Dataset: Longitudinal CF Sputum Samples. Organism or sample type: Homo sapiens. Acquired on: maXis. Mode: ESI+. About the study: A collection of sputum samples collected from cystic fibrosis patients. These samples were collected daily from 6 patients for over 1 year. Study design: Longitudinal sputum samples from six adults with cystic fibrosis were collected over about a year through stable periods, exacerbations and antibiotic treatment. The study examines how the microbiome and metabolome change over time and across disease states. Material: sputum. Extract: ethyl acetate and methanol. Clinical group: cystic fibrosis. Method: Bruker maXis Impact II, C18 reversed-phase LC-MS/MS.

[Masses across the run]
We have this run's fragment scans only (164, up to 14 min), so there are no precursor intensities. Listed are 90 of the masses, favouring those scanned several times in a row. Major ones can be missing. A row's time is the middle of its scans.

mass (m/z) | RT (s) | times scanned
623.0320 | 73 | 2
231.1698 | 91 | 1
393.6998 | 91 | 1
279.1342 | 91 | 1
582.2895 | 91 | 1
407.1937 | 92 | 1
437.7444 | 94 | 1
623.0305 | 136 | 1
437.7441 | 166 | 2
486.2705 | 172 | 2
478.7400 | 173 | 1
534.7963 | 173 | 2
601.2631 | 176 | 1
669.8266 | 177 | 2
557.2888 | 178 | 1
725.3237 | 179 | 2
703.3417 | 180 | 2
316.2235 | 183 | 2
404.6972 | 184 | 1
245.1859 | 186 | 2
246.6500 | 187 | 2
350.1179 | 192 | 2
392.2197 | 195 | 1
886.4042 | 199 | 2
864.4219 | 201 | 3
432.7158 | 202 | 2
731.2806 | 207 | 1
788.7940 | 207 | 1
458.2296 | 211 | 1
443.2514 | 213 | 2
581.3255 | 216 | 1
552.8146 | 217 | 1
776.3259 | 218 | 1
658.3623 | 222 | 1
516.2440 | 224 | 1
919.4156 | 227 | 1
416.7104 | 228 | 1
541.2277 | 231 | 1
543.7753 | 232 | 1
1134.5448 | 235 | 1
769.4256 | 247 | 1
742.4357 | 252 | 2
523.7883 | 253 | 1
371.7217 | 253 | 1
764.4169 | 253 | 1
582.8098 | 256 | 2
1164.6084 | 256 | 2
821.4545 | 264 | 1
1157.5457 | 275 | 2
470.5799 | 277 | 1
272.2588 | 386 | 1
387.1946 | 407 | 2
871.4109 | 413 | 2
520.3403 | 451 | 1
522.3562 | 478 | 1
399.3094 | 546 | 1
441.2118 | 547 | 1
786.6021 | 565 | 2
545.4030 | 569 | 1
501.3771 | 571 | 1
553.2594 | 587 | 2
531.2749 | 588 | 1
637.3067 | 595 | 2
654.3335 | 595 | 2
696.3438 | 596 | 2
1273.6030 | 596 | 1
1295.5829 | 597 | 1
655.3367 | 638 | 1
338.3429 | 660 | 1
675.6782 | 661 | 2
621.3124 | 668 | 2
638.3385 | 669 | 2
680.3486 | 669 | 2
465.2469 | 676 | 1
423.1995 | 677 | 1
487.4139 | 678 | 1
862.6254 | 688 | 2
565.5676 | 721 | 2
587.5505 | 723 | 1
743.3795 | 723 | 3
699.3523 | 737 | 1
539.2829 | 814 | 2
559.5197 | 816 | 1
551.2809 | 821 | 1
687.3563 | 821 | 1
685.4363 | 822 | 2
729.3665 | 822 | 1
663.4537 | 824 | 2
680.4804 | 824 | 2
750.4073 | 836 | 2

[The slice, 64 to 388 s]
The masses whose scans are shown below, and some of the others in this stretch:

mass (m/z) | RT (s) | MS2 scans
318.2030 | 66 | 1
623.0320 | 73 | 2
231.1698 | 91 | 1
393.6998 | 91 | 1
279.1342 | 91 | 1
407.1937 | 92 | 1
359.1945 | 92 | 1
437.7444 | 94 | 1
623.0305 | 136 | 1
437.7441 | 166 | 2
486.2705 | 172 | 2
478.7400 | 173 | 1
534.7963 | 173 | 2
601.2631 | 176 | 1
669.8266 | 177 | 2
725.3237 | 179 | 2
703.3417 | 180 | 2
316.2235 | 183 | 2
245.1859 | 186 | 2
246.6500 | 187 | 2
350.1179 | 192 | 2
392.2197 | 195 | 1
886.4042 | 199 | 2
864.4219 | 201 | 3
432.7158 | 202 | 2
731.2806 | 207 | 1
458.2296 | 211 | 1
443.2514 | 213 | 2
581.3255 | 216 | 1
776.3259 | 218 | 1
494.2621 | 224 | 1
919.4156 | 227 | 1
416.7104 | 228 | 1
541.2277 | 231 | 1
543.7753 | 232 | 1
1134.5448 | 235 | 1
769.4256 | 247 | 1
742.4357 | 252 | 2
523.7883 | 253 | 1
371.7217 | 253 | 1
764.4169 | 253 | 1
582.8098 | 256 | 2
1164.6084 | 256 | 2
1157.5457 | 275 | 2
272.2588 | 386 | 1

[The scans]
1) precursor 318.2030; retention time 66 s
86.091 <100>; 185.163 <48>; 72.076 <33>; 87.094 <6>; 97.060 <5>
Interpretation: Ion formula C14H28N3O5+; adduct and structure open. A better scan would help confirm this. Some main peaks are unassigned, so the spectrum may be mixed.

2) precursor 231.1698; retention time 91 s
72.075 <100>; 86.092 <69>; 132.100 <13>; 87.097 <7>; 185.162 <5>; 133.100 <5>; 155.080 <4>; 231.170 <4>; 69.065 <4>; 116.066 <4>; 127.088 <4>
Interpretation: Likely formula C11H22N2O3 ([M+H]+, ion C11H23N2O3+). Some main peaks are unassigned, so the spectrum may be mixed.

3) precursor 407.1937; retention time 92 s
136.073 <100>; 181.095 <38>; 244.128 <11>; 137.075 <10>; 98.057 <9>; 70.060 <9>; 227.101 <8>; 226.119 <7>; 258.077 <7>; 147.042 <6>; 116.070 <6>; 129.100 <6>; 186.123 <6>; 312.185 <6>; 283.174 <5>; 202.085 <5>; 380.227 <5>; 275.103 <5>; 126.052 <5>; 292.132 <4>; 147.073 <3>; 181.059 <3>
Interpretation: Tentatively Tyr-Gln-Pro, NC(=O)CCC(NC(=O)C(N)Cc1ccc(O)cc1)C(=O)N1CCCC1C(=O)O or a related isomer (C19H26N4O6, [M+H]+). Likely class: Carboxylic acids and derivatives.
Assigned peaks:
  m/z 283.174 C13H23N4O3+
  m/z 275.103 C14H15N2O4+
  m/z 258.077 C14H12NO4+
  m/z 244.128 C10H18N3O4+
  m/z 227.101 C10H15N2O4+
  m/z 226.119 C10H16N3O3+
  m/z 202.085 C12H12NO2+
  m/z 186.123 C8H16N3O2+
  m/z 181.095 C9H13N2O2+
  m/z 116.070 C5H10NO2+

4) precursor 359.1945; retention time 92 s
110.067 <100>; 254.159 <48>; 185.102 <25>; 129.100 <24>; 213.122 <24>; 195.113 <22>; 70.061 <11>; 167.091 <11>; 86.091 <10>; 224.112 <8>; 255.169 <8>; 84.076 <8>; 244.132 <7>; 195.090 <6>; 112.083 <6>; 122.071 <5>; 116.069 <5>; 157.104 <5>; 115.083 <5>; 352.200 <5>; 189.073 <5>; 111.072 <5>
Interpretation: Tentative composition C20H27N2O4+. This spectrum alone may not be enough to confirm it.

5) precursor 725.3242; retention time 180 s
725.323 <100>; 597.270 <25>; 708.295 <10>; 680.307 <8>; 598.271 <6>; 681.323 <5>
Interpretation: Mass differences fit NH3 to 708.295, CH3NO to 680.307. Tentative formulas, best first: C36H50N2NaO12+, score 0.30; C33H49N4O14+, score 0.16; C26H53N4O19+, score 0.11. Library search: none.

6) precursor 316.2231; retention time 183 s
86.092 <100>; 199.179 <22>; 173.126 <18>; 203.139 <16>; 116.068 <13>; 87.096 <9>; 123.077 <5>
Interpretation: Tentative composition C15H30N3O4+. This spectrum alone may not be enough to confirm it. Some main peaks are unassigned, so the spectrum may be mixed.

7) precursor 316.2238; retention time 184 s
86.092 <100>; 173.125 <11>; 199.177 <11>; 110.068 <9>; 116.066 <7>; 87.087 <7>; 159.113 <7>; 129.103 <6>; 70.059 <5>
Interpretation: Ion formula C15H30N3O4+; adduct and structure open. A better scan would help confirm this. Some main peaks are unassigned, so the spectrum may be mixed.

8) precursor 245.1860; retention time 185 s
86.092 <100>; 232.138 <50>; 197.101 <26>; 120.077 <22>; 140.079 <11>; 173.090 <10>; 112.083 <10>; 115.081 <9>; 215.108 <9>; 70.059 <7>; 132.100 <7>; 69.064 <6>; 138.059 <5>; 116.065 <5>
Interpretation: Likely formula C12H24N2O3 ([M+H]+, ion C12H25N2O3+). Some main peaks are unassigned, so the spectrum may be mixed.

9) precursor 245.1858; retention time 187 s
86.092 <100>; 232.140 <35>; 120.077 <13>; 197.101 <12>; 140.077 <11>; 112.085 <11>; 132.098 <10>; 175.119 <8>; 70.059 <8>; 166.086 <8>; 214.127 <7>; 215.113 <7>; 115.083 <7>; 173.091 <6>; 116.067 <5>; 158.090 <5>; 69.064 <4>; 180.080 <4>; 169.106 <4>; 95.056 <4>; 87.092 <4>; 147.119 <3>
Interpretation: Tentative composition C12H25N2O3+. Some main peaks are unassigned, so the spectrum may be mixed.

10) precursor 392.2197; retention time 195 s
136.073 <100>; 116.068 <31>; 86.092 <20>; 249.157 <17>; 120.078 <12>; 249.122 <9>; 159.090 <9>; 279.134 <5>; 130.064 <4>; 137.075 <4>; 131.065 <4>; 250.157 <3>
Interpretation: Likely formula C20H29N3O5 ([M+H]+, ion C20H30N3O5+). Likely class: Carboxylic acids and derivatives.
Structure candidates for C20H29N3O5 [M+H]+, most likely first:
  Leu-Tyr-Pro, CC(C)CC(N)C(=O)NC(Cc1ccc(O)cc1)C(=O)N1CCCC1C(=O)O (0.06)
  Ile-Tyr-Pro, CCC(C)C(N)C(=O)NC(Cc1ccc(O)cc1)C(=O)N1CCCC1C(=O)O (0.04)
  none of these (0.90)
Assigned peaks:
  m/z 279.134 C14H19N2O4+
  m/z 249.122 C13H17N2O3+
  m/z 159.090 C10H11N2+
  m/z 130.064 C9H8N+

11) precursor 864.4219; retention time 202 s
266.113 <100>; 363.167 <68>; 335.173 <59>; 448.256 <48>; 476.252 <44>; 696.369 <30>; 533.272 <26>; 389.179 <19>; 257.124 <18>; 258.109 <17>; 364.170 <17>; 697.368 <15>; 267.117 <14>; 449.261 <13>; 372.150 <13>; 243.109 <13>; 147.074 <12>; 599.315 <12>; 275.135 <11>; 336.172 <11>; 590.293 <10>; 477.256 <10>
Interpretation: Tentative composition C37H58N11O13+.
Structure candidates for C37H57N11O13 [M+H]+, most likely first:
  CCC(C)C(NC(=O)C1CCCN1C(=O)C1CCCN1C(=O)CNC(=O)C1CCC(=O)N1)C(=O)NCC(=O)NCC(=O)NC(CCC(N)=O)C(=O)NC(CCC(N)=O)C(=O)O (in silico) (0.07)
  CC(C)CC(NC(=O)C1CCCN1C(=O)C1CCCN1C(=O)CNC(=O)C1CCC(=O)N1)C(=O)NCC(=O)NCC(=O)NC(CCC(N)=O)C(=O)NC(CCC(N)=O)C(=O)O (in silico) (0.03)
  none of these (0.90)

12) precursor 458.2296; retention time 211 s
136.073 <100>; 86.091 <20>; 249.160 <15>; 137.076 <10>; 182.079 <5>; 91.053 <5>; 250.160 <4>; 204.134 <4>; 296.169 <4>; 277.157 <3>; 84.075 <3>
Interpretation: Likely formula C24H31N3O6 ([M+H]+, ion C24H32N3O6+). A better scan would help confirm this.
Assigned peaks:
  m/z 249.160 C14H21N2O2+
  m/z 91.053 C7H7+

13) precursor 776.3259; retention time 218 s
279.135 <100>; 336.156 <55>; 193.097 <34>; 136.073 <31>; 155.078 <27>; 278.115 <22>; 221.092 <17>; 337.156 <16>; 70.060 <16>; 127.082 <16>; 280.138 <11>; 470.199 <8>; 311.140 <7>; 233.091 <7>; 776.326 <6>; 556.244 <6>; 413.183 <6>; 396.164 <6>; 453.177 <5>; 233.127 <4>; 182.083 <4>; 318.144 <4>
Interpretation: Likely formula C38H45N7O11 ([M+H]+, ion C38H46N7O11+).
Structure candidates for C38H45N7O11 [M+H]+, most likely first:
  NCC(=O)NC(Cc1ccc(O)cc1)C(=O)NCC(=O)NC(Cc1ccc(O)cc1)C(=O)NCC(=O)N1CCCC1C(=O)NC(Cc1ccc(O)cc1)C(=O)O (in silico) (0.08)
  NC(Cc1ccc(O)cc1)C(=O)NCC(=O)NCC(=O)NC(Cc1ccc(O)cc1)C(=O)NCC(=O)N1CCCC1C(=O)NC(Cc1ccc(O)cc1)C(=O)O (in silico) (0.06)
  none of these (0.86)
Assigned peaks:
  m/z 776.326 precursor
  m/z 233.127 C13H17N2O2+
  m/z 233.091 C12H13N2O3+
  m/z 221.092 C11H13N2O3+
  m/z 193.097 C10H13N2O2+

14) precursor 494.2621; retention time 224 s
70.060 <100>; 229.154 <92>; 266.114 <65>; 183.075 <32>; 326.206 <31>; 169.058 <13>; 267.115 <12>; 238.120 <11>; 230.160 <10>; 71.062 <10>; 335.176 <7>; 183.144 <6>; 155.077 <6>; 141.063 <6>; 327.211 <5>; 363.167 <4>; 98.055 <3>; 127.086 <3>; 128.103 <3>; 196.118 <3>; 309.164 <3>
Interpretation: Likely formula C23H35N5O7 ([M+H]+, ion C23H36N5O7+). Likely class: Polypeptides. This ion alone may not settle the call.
Assigned peaks:
  m/z 335.176 C21H23N2O2+
  m/z 326.206 C16H28N3O4+
  m/z 266.114 C12H16N3O4+
  m/z 229.154 C11H21N2O3+
  m/z 183.075 C8H11N2O3+

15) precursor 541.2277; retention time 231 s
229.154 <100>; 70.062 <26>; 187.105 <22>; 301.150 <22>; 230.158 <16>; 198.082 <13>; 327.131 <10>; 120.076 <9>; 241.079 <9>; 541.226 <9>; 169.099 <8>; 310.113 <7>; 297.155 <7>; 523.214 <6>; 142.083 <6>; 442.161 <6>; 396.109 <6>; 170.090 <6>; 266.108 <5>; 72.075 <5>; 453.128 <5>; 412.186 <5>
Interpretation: Likely formula C24H36N4O8S ([M+H]+, ion C24H37N4O8S+). A better scan would help confirm this.
Structure candidates for C24H36N4O8S [M+H]+, most likely first:
  CSCCC(NC(=O)C(CC(C)C)NC(=O)C(Cc1ccc(O)cc1)NC(=O)C(N)CC(=O)O)C(=O)O (in silico) (0.07)
  CCC(C)C(NC(=O)C(Cc1ccc(O)cc1)NC(=O)C(N)CC(=O)O)C(=O)NC(CCSC)C(=O)O (in silico) (0.06)
  none of these (0.87)
Assigned peaks:
  m/z 541.226 precursor
  m/z 453.128 C20H25N2O8S+ loss of C4H12N2
  m/z 442.161 C19H28N3O7S+ loss of C5H9NO
  m/z 396.109 C18H22NO7S+
  m/z 229.154 C11H21N2O3+
  m/z 170.090 C7H12N3O2+
  m/z 120.076 C3H10N3O2+

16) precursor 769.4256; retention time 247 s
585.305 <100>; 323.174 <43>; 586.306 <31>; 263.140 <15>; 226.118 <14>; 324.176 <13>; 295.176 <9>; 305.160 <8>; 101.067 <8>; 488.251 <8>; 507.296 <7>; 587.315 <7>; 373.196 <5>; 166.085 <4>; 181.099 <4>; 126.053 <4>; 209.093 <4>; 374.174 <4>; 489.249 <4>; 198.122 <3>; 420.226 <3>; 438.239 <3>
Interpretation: Likely formula C38H56N8O9 ([M+H]+, ion C38H57N8O9+).
Structure candidates for C38H56N8O9 [M+H]+, most likely first:
  CCC(C)C(N)C(=O)NC(C)C(=O)N1CCCC1C(=O)N1CCCC1C(=O)NC(CCC(N)=O)C(=O)N1CCCC1C(=O)NC(Cc1ccccc1)C(=O)O (in silico) (0.14)
  none of these (0.86)
Assigned peaks:
  m/z 263.140 C14H19N2O3+
  m/z 226.118 C10H16N3O3+

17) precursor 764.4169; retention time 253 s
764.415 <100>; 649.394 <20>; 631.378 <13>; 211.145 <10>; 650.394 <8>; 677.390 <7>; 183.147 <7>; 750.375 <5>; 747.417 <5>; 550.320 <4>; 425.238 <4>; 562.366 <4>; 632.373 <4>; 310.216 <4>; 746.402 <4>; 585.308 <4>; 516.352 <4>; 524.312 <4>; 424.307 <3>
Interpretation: Likely formula C34H59N7O11 ([M+Na]+, ion C34H59N7NaO11+). This ion alone may not settle the call.
Assigned peaks:
  m/z 764.415 precursor
  m/z 746.402 C34H57N7NaO10+ loss of H2O

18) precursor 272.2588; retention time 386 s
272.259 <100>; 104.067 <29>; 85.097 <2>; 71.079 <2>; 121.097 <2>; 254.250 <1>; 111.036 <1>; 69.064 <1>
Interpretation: Ion formula C16H34NO2+; adduct and structure open. A better scan would help confirm this.

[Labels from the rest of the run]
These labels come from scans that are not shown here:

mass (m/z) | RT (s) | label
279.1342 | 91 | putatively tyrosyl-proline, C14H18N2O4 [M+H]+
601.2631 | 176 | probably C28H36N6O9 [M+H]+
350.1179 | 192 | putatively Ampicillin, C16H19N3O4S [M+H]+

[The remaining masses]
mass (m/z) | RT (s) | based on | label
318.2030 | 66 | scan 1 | probably C14H28N3O5+ (the spectrum may be mixed)
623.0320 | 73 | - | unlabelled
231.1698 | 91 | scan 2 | probably C11H22N2O3 [M+H]+ (the spectrum may be mixed)
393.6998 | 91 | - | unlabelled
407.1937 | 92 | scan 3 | tentatively Tyr-Gln-Pro or an isomer, C19H26N4O6 [M+H]+
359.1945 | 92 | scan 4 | tentatively C20H27N2O4+
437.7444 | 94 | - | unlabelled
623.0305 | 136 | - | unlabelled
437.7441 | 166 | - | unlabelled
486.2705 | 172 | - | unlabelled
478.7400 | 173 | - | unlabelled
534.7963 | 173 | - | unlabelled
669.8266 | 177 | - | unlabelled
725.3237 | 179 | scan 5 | unlabelled
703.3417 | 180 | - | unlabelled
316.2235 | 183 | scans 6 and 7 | tentatively C15H30N3O4+ (the spectrum may be mixed)
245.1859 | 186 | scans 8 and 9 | probably C12H24N2O3 [M+H]+ (the spectrum may be mixed)
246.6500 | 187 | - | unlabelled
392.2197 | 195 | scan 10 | probably C20H29N3O5 [M+H]+
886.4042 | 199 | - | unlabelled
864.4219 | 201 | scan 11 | tentatively C37H58N11O13+
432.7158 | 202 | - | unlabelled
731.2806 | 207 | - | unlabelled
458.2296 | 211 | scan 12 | probably C24H31N3O6 [M+H]+
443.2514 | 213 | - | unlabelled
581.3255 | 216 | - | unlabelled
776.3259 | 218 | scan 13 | probably C38H45N7O11 [M+H]+
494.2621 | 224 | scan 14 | probably C23H35N5O7 [M+H]+
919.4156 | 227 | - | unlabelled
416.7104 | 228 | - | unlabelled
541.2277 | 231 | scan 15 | probably C24H36N4O8S [M+H]+
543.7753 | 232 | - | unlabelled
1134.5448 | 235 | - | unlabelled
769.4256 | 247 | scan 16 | probably C38H56N8O9 [M+H]+
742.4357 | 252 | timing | probably [M+H]+ of the molecule that gives 764.4169 (C34H59N7O11)
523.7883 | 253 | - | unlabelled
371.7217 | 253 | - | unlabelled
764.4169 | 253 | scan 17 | probably C34H59N7O11 [M+Na]+
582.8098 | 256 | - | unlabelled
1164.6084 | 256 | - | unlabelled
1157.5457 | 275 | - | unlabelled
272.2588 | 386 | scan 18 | probably C16H34NO2+

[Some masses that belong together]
- At 253 s, 2 masses probably come from one molecule, C34H59N7O11: 764.4169 [M+Na]+ and 742.4357 [M+H]+.